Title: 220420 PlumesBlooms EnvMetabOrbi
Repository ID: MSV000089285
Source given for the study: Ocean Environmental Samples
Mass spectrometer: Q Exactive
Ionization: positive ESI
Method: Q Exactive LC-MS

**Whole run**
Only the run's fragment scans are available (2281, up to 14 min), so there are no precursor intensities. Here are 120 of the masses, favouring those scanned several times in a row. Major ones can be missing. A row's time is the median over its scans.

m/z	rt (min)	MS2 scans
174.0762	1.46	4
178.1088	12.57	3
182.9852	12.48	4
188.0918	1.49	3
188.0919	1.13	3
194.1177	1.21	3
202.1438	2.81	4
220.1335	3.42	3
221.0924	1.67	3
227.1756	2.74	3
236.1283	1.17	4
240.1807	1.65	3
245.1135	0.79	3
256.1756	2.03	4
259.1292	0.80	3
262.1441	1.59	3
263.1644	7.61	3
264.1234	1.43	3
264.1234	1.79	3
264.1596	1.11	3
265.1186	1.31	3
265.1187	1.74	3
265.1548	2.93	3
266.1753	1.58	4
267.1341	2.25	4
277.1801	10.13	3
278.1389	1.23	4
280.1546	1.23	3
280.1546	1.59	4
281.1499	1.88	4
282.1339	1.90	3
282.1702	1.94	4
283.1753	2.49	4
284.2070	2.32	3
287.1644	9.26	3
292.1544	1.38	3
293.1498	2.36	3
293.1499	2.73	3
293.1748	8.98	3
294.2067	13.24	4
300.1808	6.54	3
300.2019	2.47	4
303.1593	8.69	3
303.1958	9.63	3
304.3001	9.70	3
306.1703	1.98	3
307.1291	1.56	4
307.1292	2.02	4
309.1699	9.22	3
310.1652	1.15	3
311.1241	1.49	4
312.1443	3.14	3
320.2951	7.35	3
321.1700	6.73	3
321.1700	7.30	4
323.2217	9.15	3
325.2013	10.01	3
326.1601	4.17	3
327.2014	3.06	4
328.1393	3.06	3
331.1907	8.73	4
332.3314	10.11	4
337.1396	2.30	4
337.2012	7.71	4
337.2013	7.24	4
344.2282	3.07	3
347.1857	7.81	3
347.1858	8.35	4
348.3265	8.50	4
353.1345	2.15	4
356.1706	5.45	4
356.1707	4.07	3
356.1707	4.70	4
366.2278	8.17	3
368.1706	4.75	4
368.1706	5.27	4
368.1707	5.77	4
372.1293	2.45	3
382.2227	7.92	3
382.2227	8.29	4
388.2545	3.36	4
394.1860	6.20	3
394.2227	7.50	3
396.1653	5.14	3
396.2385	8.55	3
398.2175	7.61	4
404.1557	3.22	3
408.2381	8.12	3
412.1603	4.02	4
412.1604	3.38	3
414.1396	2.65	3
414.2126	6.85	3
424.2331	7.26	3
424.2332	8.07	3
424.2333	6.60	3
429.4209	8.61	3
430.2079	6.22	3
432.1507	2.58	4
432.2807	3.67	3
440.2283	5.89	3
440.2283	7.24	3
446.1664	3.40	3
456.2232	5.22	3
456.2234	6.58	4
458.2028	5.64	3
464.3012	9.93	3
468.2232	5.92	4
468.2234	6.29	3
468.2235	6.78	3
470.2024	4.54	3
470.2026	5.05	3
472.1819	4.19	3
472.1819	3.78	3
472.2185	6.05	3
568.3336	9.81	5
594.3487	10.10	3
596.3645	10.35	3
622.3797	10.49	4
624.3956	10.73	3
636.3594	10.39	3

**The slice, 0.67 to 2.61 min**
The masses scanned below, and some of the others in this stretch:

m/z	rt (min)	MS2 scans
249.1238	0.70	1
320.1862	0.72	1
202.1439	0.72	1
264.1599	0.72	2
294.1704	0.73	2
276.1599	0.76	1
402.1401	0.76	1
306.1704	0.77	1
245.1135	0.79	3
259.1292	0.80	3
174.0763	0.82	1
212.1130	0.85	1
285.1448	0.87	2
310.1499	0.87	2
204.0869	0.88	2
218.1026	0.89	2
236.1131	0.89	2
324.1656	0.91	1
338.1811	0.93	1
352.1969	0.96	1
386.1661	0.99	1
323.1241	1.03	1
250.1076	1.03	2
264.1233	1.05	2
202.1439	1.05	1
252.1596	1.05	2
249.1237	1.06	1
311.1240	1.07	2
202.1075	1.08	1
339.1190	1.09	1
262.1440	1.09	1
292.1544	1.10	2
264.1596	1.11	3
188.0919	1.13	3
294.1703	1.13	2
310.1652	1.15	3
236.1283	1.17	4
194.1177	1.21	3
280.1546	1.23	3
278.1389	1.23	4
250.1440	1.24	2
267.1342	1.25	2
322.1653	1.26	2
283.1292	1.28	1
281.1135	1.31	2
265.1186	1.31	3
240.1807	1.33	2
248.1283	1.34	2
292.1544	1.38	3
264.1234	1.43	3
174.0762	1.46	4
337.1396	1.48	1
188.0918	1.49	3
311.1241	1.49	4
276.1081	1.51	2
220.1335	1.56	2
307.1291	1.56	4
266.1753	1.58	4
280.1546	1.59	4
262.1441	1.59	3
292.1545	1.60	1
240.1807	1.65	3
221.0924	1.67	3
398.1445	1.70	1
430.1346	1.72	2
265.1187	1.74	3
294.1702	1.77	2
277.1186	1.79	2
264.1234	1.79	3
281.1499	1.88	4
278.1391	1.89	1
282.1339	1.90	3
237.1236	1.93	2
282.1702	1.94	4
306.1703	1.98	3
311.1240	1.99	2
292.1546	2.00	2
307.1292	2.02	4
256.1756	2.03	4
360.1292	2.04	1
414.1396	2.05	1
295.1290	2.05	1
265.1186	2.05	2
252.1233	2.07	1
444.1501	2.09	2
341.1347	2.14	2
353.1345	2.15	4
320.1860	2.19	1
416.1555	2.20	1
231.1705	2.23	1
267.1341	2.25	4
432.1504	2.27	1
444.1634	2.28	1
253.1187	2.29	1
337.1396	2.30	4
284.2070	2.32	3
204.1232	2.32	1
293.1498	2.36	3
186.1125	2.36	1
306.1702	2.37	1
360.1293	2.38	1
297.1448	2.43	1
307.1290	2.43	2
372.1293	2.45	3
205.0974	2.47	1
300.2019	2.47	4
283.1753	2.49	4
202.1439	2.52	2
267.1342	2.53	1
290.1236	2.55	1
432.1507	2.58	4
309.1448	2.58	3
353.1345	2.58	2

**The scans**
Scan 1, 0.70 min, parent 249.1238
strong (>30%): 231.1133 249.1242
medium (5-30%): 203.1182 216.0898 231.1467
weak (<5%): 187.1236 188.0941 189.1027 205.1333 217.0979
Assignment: Likely formula C13H16N2O3 ([M+H]+, ion C13H17N2O3+).
Peak assignments:
203.1182 C12H15N2O+ (CH2O2 lost)
231.1133 C13H15N2O2+ (H2O lost)
249.1242 C13H17N2O3+ precursor
Structure candidates for C13H16N2O3 [M+H]+, most likely first:
0.05 Cc1c(N)c(O)c2c(C)c3n(c2c1O)CCC3O
0.05 Cc1c(CO)c2c(n1C)C(=O)C=C(N(C)C)C2=O
0.03 CC1=C(N2CC2)C(=O)C(CCO)=C(N2CC2)C1=O
0.87 not listed

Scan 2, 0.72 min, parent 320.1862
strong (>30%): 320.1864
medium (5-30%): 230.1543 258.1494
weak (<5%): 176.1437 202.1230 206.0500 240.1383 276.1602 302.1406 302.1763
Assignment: Ion formula probably C18H26NO4+.
Peak assignments:
176.1437 C12H18N+
202.1230 C13H16NO+
230.1543 C15H20NO+ (C3H6O3 lost)
240.1383 C16H18NO+
258.1494 C16H20NO2+ (C2H6O2 lost)
276.1602 C16H22NO3+ (C2H4O lost)
302.1763 C18H24NO3+ (H2O lost)
320.1864 C18H26NO4+ precursor

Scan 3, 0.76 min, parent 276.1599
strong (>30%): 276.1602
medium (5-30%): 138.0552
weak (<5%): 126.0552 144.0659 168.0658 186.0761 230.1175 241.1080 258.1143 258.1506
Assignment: Ion formula C16H22NO3+; adduct and structure open.
Peak assignments:
126.0552 C6H8NO2+
138.0552 C7H8NO2+
144.0659 C6H10NO3+
168.0658 C8H10NO3+
230.1175 C14H16NO2+ (C2H6O lost)
276.1602 C16H22NO3+ precursor

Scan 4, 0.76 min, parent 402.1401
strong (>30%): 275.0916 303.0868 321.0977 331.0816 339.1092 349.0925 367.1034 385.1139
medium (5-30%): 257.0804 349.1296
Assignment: Likely formula C17H20O10 ([M+NH4]+, ion C17H24NO10+).
Peak assignments:
257.0804 C15H13O4+
275.0916 C15H15O5+
303.0868 C16H15O6+
321.0977 C16H17O7+
331.0816 C17H15O7+
349.0925 C17H17O8+ (2 H2O + NH3 lost)
367.1034 C17H19O9+ (H2O + NH3 lost)
385.1139 C17H21O10+ (NH3 lost)

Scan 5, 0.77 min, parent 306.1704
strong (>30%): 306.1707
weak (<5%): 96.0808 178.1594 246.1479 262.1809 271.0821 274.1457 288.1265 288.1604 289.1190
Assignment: Ion formula C17H24NO4+; adduct and structure open.
Peak assignments:
96.0808 C6H10N+
178.1594 C12H20N+
262.1809 C16H24NO2+ (CO2 lost)
288.1604 C17H22NO3+ (H2O lost)
306.1707 C17H24NO4+ precursor
Structure candidates for C17H23NO4 [M+H]+, most likely first:
0.06 COC1CC=C2CCN3CCCC4(O)COC(=O)C=C4C23C1
0.05 COC1CC=C2CCN3CCCC4(CO)OC(=O)C=C4C23C1
0.89 not listed

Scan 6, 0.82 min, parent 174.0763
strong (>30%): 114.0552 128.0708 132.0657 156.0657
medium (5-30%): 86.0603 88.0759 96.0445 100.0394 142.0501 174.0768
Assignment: Likely formula C7H11NO4 ([M+H]+, ion C7H12NO4+). Class: Carboxylic acids and derivatives.
Peak assignments:
86.0603 C4H8NO+ (C3H4O3 lost)
88.0759 C4H10NO+ (C3H2O3 lost)
96.0445 C5H6NO+ (C2H6O3 lost)
100.0394 C4H6NO2+ (C3H6O2 lost)
114.0552 C5H8NO2+ (C2H4O2 lost)
128.0708 C6H10NO2+ (CH2O2 lost)
132.0657 C5H10NO3+ (C2H2O lost)
142.0501 C6H8NO3+ (CH4O lost)
156.0657 C7H10NO3+ (H2O lost)
174.0768 C7H12NO4+ precursor

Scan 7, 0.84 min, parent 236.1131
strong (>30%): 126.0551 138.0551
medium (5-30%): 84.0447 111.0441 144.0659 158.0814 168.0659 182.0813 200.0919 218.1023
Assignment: Likely Methyl 2-acetamido-2-deoxy-glucopyranoside, COC1OC(CO)C(O)C(O)C1NC(C)=O or a close isomer (C9H17NO6, [M+H]+). Class: Organooxygen compounds.
Peak assignments:
84.0447 C4H6NO+
111.0441 C6H7O2+
126.0551 C6H8NO2+
138.0551 C7H8NO2+
144.0659 C6H10NO3+ (C3H8O3 lost)
158.0814 C7H12NO3+ (C2H6O3 lost)
168.0659 C8H10NO3+
182.0813 C9H12NO3+ (3 H2O lost)
200.0919 C9H14NO4+ (2 H2O lost)
218.1023 C9H16NO5+ (H2O lost)

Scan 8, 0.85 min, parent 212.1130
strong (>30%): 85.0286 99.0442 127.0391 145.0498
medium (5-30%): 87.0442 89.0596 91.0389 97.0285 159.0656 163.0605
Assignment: Likely formula C7H14O6 ([M+NH4]+, ion C7H18NO6+).
Peak assignments:
85.0286 C4H5O2+
87.0442 C4H7O2+
89.0596 C4H9O2+
91.0389 C3H7O3+
97.0285 C5H5O2+
99.0442 C5H7O2+
127.0391 C6H7O3+
145.0498 C6H9O4+
159.0656 C7H11O4+ (2 H2O + NH3 lost)
163.0605 C6H11O5+

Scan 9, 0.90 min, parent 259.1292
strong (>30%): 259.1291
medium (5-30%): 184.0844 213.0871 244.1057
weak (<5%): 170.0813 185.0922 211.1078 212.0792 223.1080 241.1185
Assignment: Likely formula C11H18N2O5 ([M+H]+, ion C11H19N2O5+).
Peak assignments:
170.0813 C8H12NO3+ (C3H7NO2 lost)
184.0844 C8H12N2O3+•
185.0922 C8H13N2O3+ (C3H6O2 lost)
211.1078 C10H15N2O3+ (CH4O2 lost)
212.0792 C9H12N2O4+•
213.0871 C9H13N2O4+ (C2H6O lost)
223.1080 C11H15N2O3+ (2 H2O lost)
241.1185 C11H17N2O4+ (H2O lost)
244.1057 C10H16N2O5+•
259.1291 C11H19N2O5+ precursor
Structure candidates for C11H18N2O5 [M+H]+, most likely first:
0.29 aplysiapalythine C, CN=C1CC(O)(CO)CC(NCC(=O)O)=C1OC
0.06 COC1=C(NC=C(O)CO)CC(O)(CO)CC1=N (in silico)
0.65 not listed

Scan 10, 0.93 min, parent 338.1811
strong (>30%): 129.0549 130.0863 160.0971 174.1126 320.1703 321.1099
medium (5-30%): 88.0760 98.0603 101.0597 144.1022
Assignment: Ion formula C14H28NO8+; adduct and structure open.
Peak assignments:
88.0760 C4H10NO+
98.0603 C5H8NO+
101.0597 C5H9O2+
129.0549 C6H9O3+
130.0863 C6H12NO2+
144.1022 C7H14NO2+
160.0971 C7H14NO3+
174.1126 C8H16NO3+
320.1703 C14H26NO7+ (H2O lost)

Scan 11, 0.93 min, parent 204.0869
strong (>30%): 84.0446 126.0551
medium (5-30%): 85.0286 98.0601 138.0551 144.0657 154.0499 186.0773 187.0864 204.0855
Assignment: Ion formula C8H14NO5+; adduct and structure open. Possibly formed in the source.
Peak assignments:
84.0446 C4H6NO+
85.0286 C4H5O2+
98.0601 C5H8NO+
126.0551 C6H8NO2+ (C2H6O3 lost)
138.0551 C7H8NO2+
144.0657 C6H10NO3+ (C2H4O2 lost)
154.0499 C7H8NO3+
204.0855 C8H14NO5+ precursor

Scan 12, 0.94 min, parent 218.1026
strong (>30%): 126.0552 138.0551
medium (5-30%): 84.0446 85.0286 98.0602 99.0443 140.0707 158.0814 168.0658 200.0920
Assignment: Elutes with scan 7, and the two masses fit one molecule, C9H17NO6, as [M+H]+ there and [M+H-H2O]+ here. That would make the ion C9H16NO5+.
Peak assignments:
84.0446 C4H6NO+
85.0286 C4H5O2+
98.0602 C5H8NO+
99.0443 C5H7O2+
126.0552 C6H8NO2+ (C3H8O3 lost)
138.0551 C7H8NO2+
140.0707 C7H10NO2+ (C2H6O3 lost)
158.0814 C7H12NO3+ (C2H4O2 lost)
168.0658 C8H10NO3+
200.0920 C9H14NO4+ (H2O lost)

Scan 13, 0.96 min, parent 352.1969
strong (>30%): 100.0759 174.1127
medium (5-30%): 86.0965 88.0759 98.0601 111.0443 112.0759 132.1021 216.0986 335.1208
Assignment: Ion formula C15H30NO8+; adduct and structure open. Class: Organooxygen compounds.
Peak assignments:
86.0965 C5H12N+
88.0759 C4H10NO+
98.0601 C5H8NO+
100.0759 C5H10NO+
111.0443 C6H7O2+
112.0759 C6H10NO+
132.1021 C6H14NO2+
174.1127 C8H16NO3+

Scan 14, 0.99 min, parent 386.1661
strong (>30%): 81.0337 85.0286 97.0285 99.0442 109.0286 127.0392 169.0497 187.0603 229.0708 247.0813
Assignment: Likely formula C14H24O11 ([M+NH4]+, ion C14H28NO11+).
Peak assignments:
81.0337 C5H5O+
85.0286 C4H5O2+
97.0285 C5H5O2+
99.0442 C5H7O2+
109.0286 C6H5O2+
127.0392 C6H7O3+
169.0497 C8H9O4+
187.0603 C8H11O5+

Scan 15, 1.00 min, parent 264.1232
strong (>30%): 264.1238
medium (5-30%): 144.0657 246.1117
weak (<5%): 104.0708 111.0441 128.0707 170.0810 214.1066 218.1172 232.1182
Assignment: Ion formula C14H18NO4+; adduct and structure open.
Peak assignments:
104.0708 C4H10NO2+
111.0441 C6H7O2+
128.0707 C6H10NO2+
144.0657 C6H10NO3+
170.0810 C8H12NO3+ (C6H6O lost)
218.1172 C13H16NO2+ (CH2O2 lost)
264.1238 C14H18NO4+ precursor

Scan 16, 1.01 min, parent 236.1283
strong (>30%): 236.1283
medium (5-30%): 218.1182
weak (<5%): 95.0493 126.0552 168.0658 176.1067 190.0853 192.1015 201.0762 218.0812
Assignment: Ion formula C13H18NO3+; adduct and structure open.
Peak assignments:
95.0493 C6H7O+
126.0552 C6H8NO2+
168.0658 C8H10NO3+ (C5H8 lost)
176.1067 C11H14NO+ (C2H4O2 lost)
192.1015 C11H14NO2+ (C2H4O lost)
218.1182 C13H16NO2+ (H2O lost)
236.1283 C13H18NO3+ precursor

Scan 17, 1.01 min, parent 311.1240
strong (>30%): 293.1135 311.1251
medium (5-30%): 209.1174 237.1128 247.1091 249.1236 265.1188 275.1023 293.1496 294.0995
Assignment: Likely formula C14H18N2O6 ([M+H]+, ion C14H19N2O6+).
Peak assignments:
209.1174 C12H17O3+
237.1128 C13H17O4+ (CH2N2O2 lost)
249.1236 C13H17N2O3+ (CH2O3 lost)
265.1188 C13H17N2O4+ (CH2O2 lost)
275.1023 C14H15N2O4+ (2 H2O lost)
293.1135 C14H17N2O5+ (H2O lost)
311.1251 C14H19N2O6+ precursor

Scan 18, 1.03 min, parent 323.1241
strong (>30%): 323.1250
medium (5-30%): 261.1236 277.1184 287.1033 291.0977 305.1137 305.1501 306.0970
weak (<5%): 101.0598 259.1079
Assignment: Ion formula C15H19N2O6+; adduct and structure open.
Peak assignments:
101.0598 C5H9O2+
259.1079 C14H15N2O3+ (CH2O2 + H2O lost)
261.1236 C14H17N2O3+ (CH2O3 lost)
277.1184 C14H17N2O4+ (CH2O2 lost)
287.1033 C15H15N2O4+ (2 H2O lost)
291.0977 C14H15N2O5+ (CH4O lost)
305.1137 C15H17N2O5+ (H2O lost)
306.0970 C15H16NO6+ (NH3 lost)
323.1250 C15H19N2O6+ precursor

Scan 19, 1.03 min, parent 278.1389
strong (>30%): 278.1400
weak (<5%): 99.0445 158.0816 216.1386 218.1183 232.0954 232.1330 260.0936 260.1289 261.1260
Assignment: Ion formula C15H20NO4+; adduct and structure open.
Peak assignments:
99.0445 C5H7O2+
158.0816 C7H12NO3+
216.1386 C14H18NO+ (CH2O3 lost)
218.1183 C13H16NO2+ (C2H4O2 lost)
232.1330 C14H18NO2+ (CH2O2 lost)
260.1289 C15H18NO3+ (H2O lost)
278.1400 C15H20NO4+ precursor

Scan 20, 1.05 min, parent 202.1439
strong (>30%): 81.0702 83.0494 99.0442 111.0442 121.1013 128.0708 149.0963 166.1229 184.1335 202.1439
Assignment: Ion formula C10H20NO3+; adduct and structure open.
Peak assignments:
81.0702 C6H9+
83.0494 C5H7O+
99.0442 C5H7O2+
111.0442 C6H7O2+
121.1013 C9H13+
128.0708 C6H10NO2+ (C4H10O lost)
149.0963 C10H13O+ (2 H2O + NH3 lost)
166.1229 C10H16NO+ (2 H2O lost)
184.1335 C10H18NO2+ (H2O lost)
202.1439 C10H20NO3+ precursor

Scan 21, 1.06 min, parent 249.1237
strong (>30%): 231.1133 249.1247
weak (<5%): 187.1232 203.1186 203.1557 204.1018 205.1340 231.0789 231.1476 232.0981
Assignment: Ion formula C13H17N2O3+; adduct and structure open.
Peak assignments:
187.1232 C12H15N2+ (CH2O3 lost)
203.1186 C12H15N2O+ (CH2O2 lost)
204.1018 C12H14NO2+ (CH3NO lost)
205.1340 C12H17N2O+ (CO2 lost)
231.1133 C13H15N2O2+ (H2O lost)
249.1247 C13H17N2O3+ precursor

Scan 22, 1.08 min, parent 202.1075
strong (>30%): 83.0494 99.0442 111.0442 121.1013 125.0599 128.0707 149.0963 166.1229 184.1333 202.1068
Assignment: Ion formula C9H16NO4+; adduct and structure open.
Peak assignments:
83.0494 C5H7O+
99.0442 C5H7O2+
111.0442 C6H7O2+ (C3H9NO2 lost)
125.0599 C7H9O2+ (C2H7NO2 lost)
128.0707 C6H10NO2+ (C3H6O2 lost)
202.1068 C9H16NO4+ precursor

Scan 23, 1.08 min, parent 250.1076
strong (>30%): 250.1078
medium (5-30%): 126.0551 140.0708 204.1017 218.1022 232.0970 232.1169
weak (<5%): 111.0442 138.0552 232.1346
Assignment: Ion formula C13H16NO4+; adduct and structure open.
Peak assignments:
111.0442 C6H7O2+
126.0551 C6H8NO2+
138.0552 C7H8NO2+
140.0708 C7H10NO2+
204.1017 C12H14NO2+ (CH2O2 lost)
232.0970 C13H14NO3+ (H2O lost)
250.1078 C13H16NO4+ precursor

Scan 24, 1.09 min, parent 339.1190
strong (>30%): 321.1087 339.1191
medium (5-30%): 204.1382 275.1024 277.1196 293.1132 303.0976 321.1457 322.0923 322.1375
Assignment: Ion formula C15H19N2O7+; adduct and structure open.
Peak assignments:
204.1382 C13H18NO+
275.1024 C14H15N2O4+ (CH2O2 + H2O lost)
277.1196 C14H17N2O4+ (CH2O3 lost)
293.1132 C14H17N2O5+ (CH2O2 lost)
303.0976 C15H15N2O5+ (2 H2O lost)
321.1087 C15H17N2O6+ (H2O lost)
322.0923 C15H16NO7+ (NH3 lost)
339.1191 C15H19N2O7+ precursor

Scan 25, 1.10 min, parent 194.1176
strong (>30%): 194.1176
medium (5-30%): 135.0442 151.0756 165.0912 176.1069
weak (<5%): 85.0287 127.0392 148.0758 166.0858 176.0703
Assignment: Ion C11H16NO2+; neutral C11H15NO2, RDBE 5; structure open.
Peak assignments:
85.0287 C4H5O2+
135.0442 C8H7O2+ (C3H9N lost)
148.0758 C9H10NO+ (C2H6O lost)
151.0756 C9H11O2+ (C2H5N lost)
165.0912 C10H13O2+ (CH3N lost)
166.0858 C9H12NO2+ (C2H4 lost)
176.1069 C11H14NO+ (H2O lost)
194.1176 C11H16NO2+ precursor

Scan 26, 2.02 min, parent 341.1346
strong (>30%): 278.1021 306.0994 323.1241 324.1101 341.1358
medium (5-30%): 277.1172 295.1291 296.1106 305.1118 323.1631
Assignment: Ion formula C15H21N2O7+; adduct and structure open.
Peak assignments:
278.1021 C14H16NO5+ (CH5NO2 lost)
295.1291 C14H19N2O5+ (CH2O2 lost)
323.1241 C15H19N2O6+ (H2O lost)
341.1358 C15H21N2O7+ precursor

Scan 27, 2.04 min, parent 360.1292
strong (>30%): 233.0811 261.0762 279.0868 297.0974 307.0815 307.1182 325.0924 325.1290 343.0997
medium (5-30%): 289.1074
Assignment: Ion formula C15H22NO9+; adduct and structure open.
Peak assignments:
233.0811 C13H13O4+
261.0762 C14H13O5+
279.0868 C14H15O6+
297.0974 C14H17O7+ (CH5NO2 lost)
307.0815 C15H15O7+ (2 H2O + NH3 lost)
325.0924 C15H17O8+ (H2O + NH3 lost)

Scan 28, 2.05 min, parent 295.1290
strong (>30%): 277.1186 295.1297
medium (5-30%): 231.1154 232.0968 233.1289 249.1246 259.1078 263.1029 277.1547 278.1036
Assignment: Ion formula C14H19N2O5+; adduct and structure open.
Peak assignments:
232.0968 C13H14NO3+ (CH5NO2 lost)
233.1289 C13H17N2O2+ (CH2O3 lost)
249.1246 C13H17N2O3+ (CH2O2 lost)
259.1078 C14H15N2O3+ (2 H2O lost)
263.1029 C13H15N2O4+ (CH4O lost)
277.1186 C14H17N2O4+ (H2O lost)
278.1036 C14H16NO5+ (NH3 lost)
295.1297 C14H19N2O5+ precursor

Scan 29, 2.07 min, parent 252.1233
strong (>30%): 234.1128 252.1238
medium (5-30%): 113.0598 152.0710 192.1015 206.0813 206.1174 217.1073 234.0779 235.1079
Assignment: Ion formula C13H18NO4+; adduct and structure open.
Peak assignments:
113.0598 C6H9O2+
152.0710 C8H10NO2+
192.1015 C11H14NO2+ (C2H4O2 lost)
206.0813 C11H12NO3+ (C2H6O lost)
206.1174 C12H16NO2+ (CH2O2 lost)
234.1128 C13H16NO3+ (H2O lost)
252.1238 C13H18NO4+ precursor

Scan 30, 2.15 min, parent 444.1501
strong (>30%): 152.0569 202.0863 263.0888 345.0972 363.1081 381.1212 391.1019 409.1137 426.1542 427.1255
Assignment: Ion formula C19H26NO11+; adduct and structure open.
Peak assignments:
202.0863 C12H12NO2+
345.0972 C18H17O7+
363.1081 C18H19O8+
391.1019 C19H19O9+ (2 H2O + NH3 lost)
409.1137 C19H21O10+ (H2O + NH3 lost)

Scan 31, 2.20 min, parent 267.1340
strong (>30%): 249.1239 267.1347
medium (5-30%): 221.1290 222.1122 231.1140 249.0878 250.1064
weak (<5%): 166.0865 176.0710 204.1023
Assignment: Ion formula C13H19N2O4+; adduct and structure open.
Peak assignments:
166.0865 C9H12NO2+
176.0710 C10H10NO2+ (C3H9NO2 lost)
204.1023 C12H14NO2+ (CH5NO2 lost)
221.1290 C12H17N2O2+ (CH2O2 lost)
222.1122 C12H16NO3+ (CH3NO lost)
231.1140 C13H15N2O2+ (2 H2O lost)
249.1239 C13H17N2O3+ (H2O lost)
267.1347 C13H19N2O4+ precursor

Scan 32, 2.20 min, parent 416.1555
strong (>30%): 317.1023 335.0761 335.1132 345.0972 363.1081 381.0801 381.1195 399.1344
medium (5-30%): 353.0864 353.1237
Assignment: Likely formula C18H22O10 ([M+NH4]+, ion C18H26NO10+).
Peak assignments:
317.1023 C17H17O6+
335.0761 C16H15O8+
335.1132 C17H19O7+
345.0972 C18H17O7+
353.0864 C16H17O9+
353.1237 C17H21O8+ (CH5NO2 lost)
363.1081 C18H19O8+ (2 H2O + NH3 lost)
381.1195 C18H21O9+ (H2O + NH3 lost)

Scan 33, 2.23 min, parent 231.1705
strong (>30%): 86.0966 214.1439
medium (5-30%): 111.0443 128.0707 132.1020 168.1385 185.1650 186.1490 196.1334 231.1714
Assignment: Likely formula C11H22N2O3 ([M+H]+, ion C11H23N2O3+). Class: Carboxylic acids and derivatives.
Peak assignments:
86.0966 C5H12N+
111.0443 C6H7O2+
128.0707 C6H10NO2+
132.1020 C6H14NO2+ (C5H9NO lost)
168.1385 C10H18NO+ (CH5NO2 lost)
185.1650 C10H21N2O+ (CH2O2 lost)
186.1490 C10H20NO2+ (CH3NO lost)
196.1334 C11H18NO2+ (H2O + NH3 lost)
214.1439 C11H20NO3+ (NH3 lost)
231.1714 C11H23N2O3+ precursor

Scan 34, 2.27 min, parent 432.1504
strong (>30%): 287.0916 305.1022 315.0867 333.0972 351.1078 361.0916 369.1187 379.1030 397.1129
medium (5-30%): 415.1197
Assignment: Likely formula C18H22O11 ([M+NH4]+, ion C18H26NO11+).
Peak assignments:
287.0916 C16H15O5+
305.1022 C16H17O6+
315.0867 C17H15O6+
333.0972 C17H17O7+
351.1078 C17H19O8+
361.0916 C18H17O8+
369.1187 C17H21O9+ (CH5NO2 lost)
379.1030 C18H19O9+ (2 H2O + NH3 lost)
397.1129 C18H21O10+ (H2O + NH3 lost)

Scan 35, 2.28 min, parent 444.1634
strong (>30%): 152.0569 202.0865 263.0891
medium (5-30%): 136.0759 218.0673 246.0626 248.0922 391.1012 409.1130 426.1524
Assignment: Likely formula C19H21N7O6 ([M+H]+, ion C19H22N7O6+). Class: Carboxylic acids and derivatives.
Peak assignments:
136.0759 C8H10NO+
152.0569 C5H6N5O+
202.0865 C12H12NO2+
218.0673 C9H8N5O2+
246.0626 C10H8N5O3+
248.0922 C13H14NO4+
263.0891 C10H11N6O3+
426.1524 C19H20N7O5+ (H2O lost)

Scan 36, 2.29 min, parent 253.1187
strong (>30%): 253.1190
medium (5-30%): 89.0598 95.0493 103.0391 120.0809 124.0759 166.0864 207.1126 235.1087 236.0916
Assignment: Likely formula C12H16N2O4 ([M+H]+, ion C12H17N2O4+).
Peak assignments:
89.0598 C4H9O2+
95.0493 C6H7O+
103.0391 C4H7O3+
120.0809 C8H10N+
124.0759 C7H10NO+
166.0864 C9H12NO2+ (C3H5NO2 lost)
207.1126 C11H15N2O2+ (CH2O2 lost)
235.1087 C12H15N2O3+ (H2O lost)
236.0916 C12H14NO4+ (NH3 lost)
253.1190 C12H17N2O4+ precursor

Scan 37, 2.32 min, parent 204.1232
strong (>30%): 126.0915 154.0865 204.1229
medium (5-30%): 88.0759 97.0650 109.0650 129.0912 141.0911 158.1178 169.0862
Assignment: Ion formula C9H18NO4+; adduct and structure open.
Peak assignments:
97.0650 C6H9O+
109.0650 C7H9O+
129.0912 C7H13O2+ (C2H5NO2 lost)
141.0911 C8H13O2+ (CH5NO2 lost)
154.0865 C8H12NO2+
158.1178 C8H16NO2+ (CH2O2 lost)
169.0862 C9H13O3+ (H2O + NH3 lost)
204.1229 C9H18NO4+ precursor

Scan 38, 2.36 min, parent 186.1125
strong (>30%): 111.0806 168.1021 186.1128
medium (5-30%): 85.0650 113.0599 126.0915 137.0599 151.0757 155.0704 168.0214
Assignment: Ion formula C9H16NO3+; adduct and structure open.
Peak assignments:
85.0650 C5H9O+
111.0806 C7H11O+ (C2H5NO2 lost)
113.0599 C6H9O2+ (C3H7NO lost)
126.0915 C7H12NO+ (C2H4O2 lost)
137.0599 C8H9O2+
151.0757 C9H11O2+ (H2O + NH3 lost)
155.0704 C8H11O3+ (CH5N lost)
168.1021 C9H14NO2+ (H2O lost)
186.1128 C9H16NO3+ precursor

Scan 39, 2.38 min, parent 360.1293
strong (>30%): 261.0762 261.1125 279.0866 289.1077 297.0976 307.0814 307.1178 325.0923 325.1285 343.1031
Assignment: Ion formula C15H22NO9+; adduct and structure open.
Peak assignments:
261.0762 C14H13O5+
279.0866 C14H15O6+
297.0976 C14H17O7+ (CH5NO2 lost)
307.0814 C15H15O7+ (2 H2O + NH3 lost)
325.0923 C15H17O8+ (H2O + NH3 lost)
343.1031 C15H19O9+ (NH3 lost)

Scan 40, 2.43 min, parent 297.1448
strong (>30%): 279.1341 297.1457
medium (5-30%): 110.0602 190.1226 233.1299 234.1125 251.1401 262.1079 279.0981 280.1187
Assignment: Ion formula C14H21N2O5+; adduct and structure open.
Peak assignments:
110.0602 C6H8NO+
190.1226 C12H16NO+
234.1125 C13H16NO3+ (CH5NO2 lost)
251.1401 C13H19N2O3+ (CH2O2 lost)
262.1079 C14H16NO4+ (H2O + NH3 lost)
279.1341 C14H19N2O4+ (H2O lost)
280.1187 C14H18NO5+ (NH3 lost)
297.1457 C14H21N2O5+ precursor

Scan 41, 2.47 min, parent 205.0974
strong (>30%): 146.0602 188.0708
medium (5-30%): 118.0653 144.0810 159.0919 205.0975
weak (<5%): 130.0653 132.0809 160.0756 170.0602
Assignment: Neutral formula C11H12N2O2 ([M+H]+); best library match Tryptophan, SMILES NC(Cc1c[nH]c2ccccc12)C(=O)O. Could also be O=C(O)CNCc1c[nH]c2ccccc12. (Organoheterocyclic compounds > Indoles and derivatives).
Peak assignments:
118.0653 C8H8N+ (C3H5NO2 lost)
130.0653 C9H8N+ (C2H5NO2 lost)
132.0809 C9H10N+ (C2H3NO2 lost)
144.0810 C10H10N+ (CH3NO2 lost)
146.0602 C9H8NO+ (C2H5NO lost)
159.0919 C10H11N2+ (CH2O2 lost)
160.0756 C10H10NO+ (CH3NO lost)
170.0602 C11H8NO+ (H2O + NH3 lost)
188.0708 C11H10NO2+ (NH3 lost)
205.0975 C11H13N2O2+ precursor

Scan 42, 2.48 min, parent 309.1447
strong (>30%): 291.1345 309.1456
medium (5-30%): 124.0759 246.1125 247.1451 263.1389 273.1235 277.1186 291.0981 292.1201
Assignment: Ion formula C15H21N2O5+; adduct and structure open.
Peak assignments:
124.0759 C7H10NO+
246.1125 C14H16NO3+ (CH5NO2 lost)
247.1451 C14H19N2O2+ (CH2O3 lost)
263.1389 C14H19N2O3+ (CH2O2 lost)
273.1235 C15H17N2O3+ (2 H2O lost)
277.1186 C14H17N2O4+ (CH4O lost)
291.1345 C15H19N2O4+ (H2O lost)
309.1456 C15H21N2O5+ precursor

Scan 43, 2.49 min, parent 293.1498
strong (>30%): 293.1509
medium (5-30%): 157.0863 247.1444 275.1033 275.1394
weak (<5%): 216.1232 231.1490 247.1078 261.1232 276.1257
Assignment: Ion formula C15H21N2O4+; adduct and structure open.
Peak assignments:
157.0863 C8H13O3+
216.1232 C10H18NO4+ (C5H3N lost)
231.1490 C14H19N2O+ (CH2O3 lost)
247.1078 C13H15N2O3+ (C2H6O lost)
247.1444 C14H19N2O2+ (CH2O2 lost)
261.1232 C14H17N2O3+ (CH4O lost)
275.1394 C15H19N2O3+ (H2O lost)
293.1509 C15H21N2O4+ precursor

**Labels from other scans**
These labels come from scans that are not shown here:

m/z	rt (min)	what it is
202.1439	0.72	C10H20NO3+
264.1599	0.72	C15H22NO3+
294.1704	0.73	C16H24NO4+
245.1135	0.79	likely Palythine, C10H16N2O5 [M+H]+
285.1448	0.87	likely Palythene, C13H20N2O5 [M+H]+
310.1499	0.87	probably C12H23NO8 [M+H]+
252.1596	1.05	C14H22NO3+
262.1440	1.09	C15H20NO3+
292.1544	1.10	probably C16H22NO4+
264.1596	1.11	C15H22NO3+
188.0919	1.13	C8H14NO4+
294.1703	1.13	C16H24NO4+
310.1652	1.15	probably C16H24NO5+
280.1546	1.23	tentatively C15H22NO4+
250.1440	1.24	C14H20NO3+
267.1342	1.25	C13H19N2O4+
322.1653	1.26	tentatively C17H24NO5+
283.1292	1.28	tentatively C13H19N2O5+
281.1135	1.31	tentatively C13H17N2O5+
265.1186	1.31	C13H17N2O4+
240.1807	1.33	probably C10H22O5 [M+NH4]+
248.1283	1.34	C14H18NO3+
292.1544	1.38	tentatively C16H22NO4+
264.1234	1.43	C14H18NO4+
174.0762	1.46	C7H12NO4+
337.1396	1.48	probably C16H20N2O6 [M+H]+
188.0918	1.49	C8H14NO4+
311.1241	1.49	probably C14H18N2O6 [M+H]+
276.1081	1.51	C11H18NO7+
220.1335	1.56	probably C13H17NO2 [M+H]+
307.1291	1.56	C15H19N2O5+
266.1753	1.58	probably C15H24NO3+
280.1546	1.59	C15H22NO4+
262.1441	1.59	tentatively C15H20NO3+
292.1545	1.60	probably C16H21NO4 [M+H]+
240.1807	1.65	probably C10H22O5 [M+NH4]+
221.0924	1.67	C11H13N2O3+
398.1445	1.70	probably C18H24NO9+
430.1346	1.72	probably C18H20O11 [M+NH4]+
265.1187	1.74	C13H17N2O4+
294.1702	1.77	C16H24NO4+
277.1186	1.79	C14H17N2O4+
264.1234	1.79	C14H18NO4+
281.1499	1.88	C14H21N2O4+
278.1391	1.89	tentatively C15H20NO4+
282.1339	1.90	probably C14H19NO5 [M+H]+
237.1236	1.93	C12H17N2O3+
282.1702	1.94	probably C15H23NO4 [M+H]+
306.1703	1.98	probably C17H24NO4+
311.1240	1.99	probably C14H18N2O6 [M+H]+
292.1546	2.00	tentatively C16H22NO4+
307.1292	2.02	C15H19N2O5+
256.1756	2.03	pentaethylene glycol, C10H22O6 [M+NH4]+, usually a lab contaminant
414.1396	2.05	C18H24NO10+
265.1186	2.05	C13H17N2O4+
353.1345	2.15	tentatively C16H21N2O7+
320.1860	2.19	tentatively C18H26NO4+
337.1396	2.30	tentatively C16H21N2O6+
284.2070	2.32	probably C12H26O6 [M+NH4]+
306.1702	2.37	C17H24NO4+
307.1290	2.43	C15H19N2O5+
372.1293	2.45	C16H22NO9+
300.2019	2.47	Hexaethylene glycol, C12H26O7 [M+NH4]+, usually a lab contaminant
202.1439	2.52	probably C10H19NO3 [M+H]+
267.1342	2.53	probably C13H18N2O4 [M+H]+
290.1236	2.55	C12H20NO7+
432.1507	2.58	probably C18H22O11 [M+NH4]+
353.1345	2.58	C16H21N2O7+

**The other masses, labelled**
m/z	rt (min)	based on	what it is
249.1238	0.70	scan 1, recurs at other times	probably C13H16N2O3 [M+H]+ (perhaps background, or a peak's tail)
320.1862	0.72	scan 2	tentatively C18H26NO4+
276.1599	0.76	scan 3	C16H22NO3+
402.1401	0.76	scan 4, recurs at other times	probably C17H20O10 [M+NH4]+ (perhaps background, or a peak's tail)
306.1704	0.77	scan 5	C17H24NO4+
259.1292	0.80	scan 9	probably C11H18N2O5 [M+H]+
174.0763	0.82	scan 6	probably C7H11NO4 [M+H]+
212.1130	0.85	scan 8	probably C7H14O6 [M+NH4]+
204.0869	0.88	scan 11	C8H14NO5+
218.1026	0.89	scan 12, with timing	probably [M+H-H2O]+ of the molecule that gives 236.1131 (likely Methyl 2-acetamido-2-deoxy-glucopyranoside or an isomer)
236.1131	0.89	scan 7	likely Methyl 2-acetamido-2-deoxy-glucopyranoside or an isomer, C9H17NO6 [M+H]+
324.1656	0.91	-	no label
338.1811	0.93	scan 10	C14H28NO8+
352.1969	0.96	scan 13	C15H30NO8+
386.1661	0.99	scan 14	probably C14H24O11 [M+NH4]+
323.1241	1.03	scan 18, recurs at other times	C15H19N2O6+ (perhaps background, or a peak's tail)
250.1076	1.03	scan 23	C13H16NO4+
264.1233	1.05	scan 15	C14H18NO4+
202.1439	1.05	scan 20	C10H20NO3+
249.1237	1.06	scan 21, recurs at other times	C13H17N2O3+ (perhaps background, or a peak's tail)
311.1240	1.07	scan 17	probably C14H18N2O6 [M+H]+
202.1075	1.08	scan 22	C9H16NO4+
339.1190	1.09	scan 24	C15H19N2O7+
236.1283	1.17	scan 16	C13H18NO3+
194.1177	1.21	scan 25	C11H16NO2+
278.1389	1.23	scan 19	C15H20NO4+
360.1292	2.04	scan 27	C15H22NO9+
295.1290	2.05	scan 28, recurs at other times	C14H19N2O5+ (perhaps background, or a peak's tail)
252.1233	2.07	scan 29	C13H18NO4+
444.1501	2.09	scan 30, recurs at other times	C19H26NO11+ (perhaps background, or a peak's tail)
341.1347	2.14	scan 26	C15H21N2O7+
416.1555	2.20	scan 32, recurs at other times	probably C18H22O10 [M+NH4]+ (perhaps background, or a peak's tail)
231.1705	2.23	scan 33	probably C11H22N2O3 [M+H]+
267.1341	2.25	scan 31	C13H19N2O4+
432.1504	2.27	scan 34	probably C18H22O11 [M+NH4]+
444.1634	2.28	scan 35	probably C19H21N7O6 [M+H]+
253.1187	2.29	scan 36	probably C12H16N2O4 [M+H]+
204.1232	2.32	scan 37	C9H18NO4+
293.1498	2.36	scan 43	C15H21N2O4+
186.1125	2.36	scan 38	C9H16NO3+
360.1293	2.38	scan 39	C15H22NO9+
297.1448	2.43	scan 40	C14H21N2O5+
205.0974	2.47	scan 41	putatively Tryptophan or an isomer, C11H12N2O2 [M+H]+
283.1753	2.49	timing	probably [M+H]+ of the molecule that gives 300.2019 (Hexaethylene glycol), usually a lab contaminant
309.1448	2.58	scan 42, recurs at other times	C15H21N2O5+ (perhaps background, or a peak's tail)

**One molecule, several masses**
- At 0.89 min, 2 masses probably come from one molecule, likely Methyl 2-acetamido-2-deoxy-glucopyranoside or an isomer (C9H17NO6): 236.1131 [M+H]+ and 218.1026 [M+H-H2O]+.
- At 2.47 min, 2 masses probably come from one molecule, Hexaethylene glycol (C12H26O7), usually a lab contaminant: 300.2019 [M+NH4]+ and 283.1753 [M+H]+.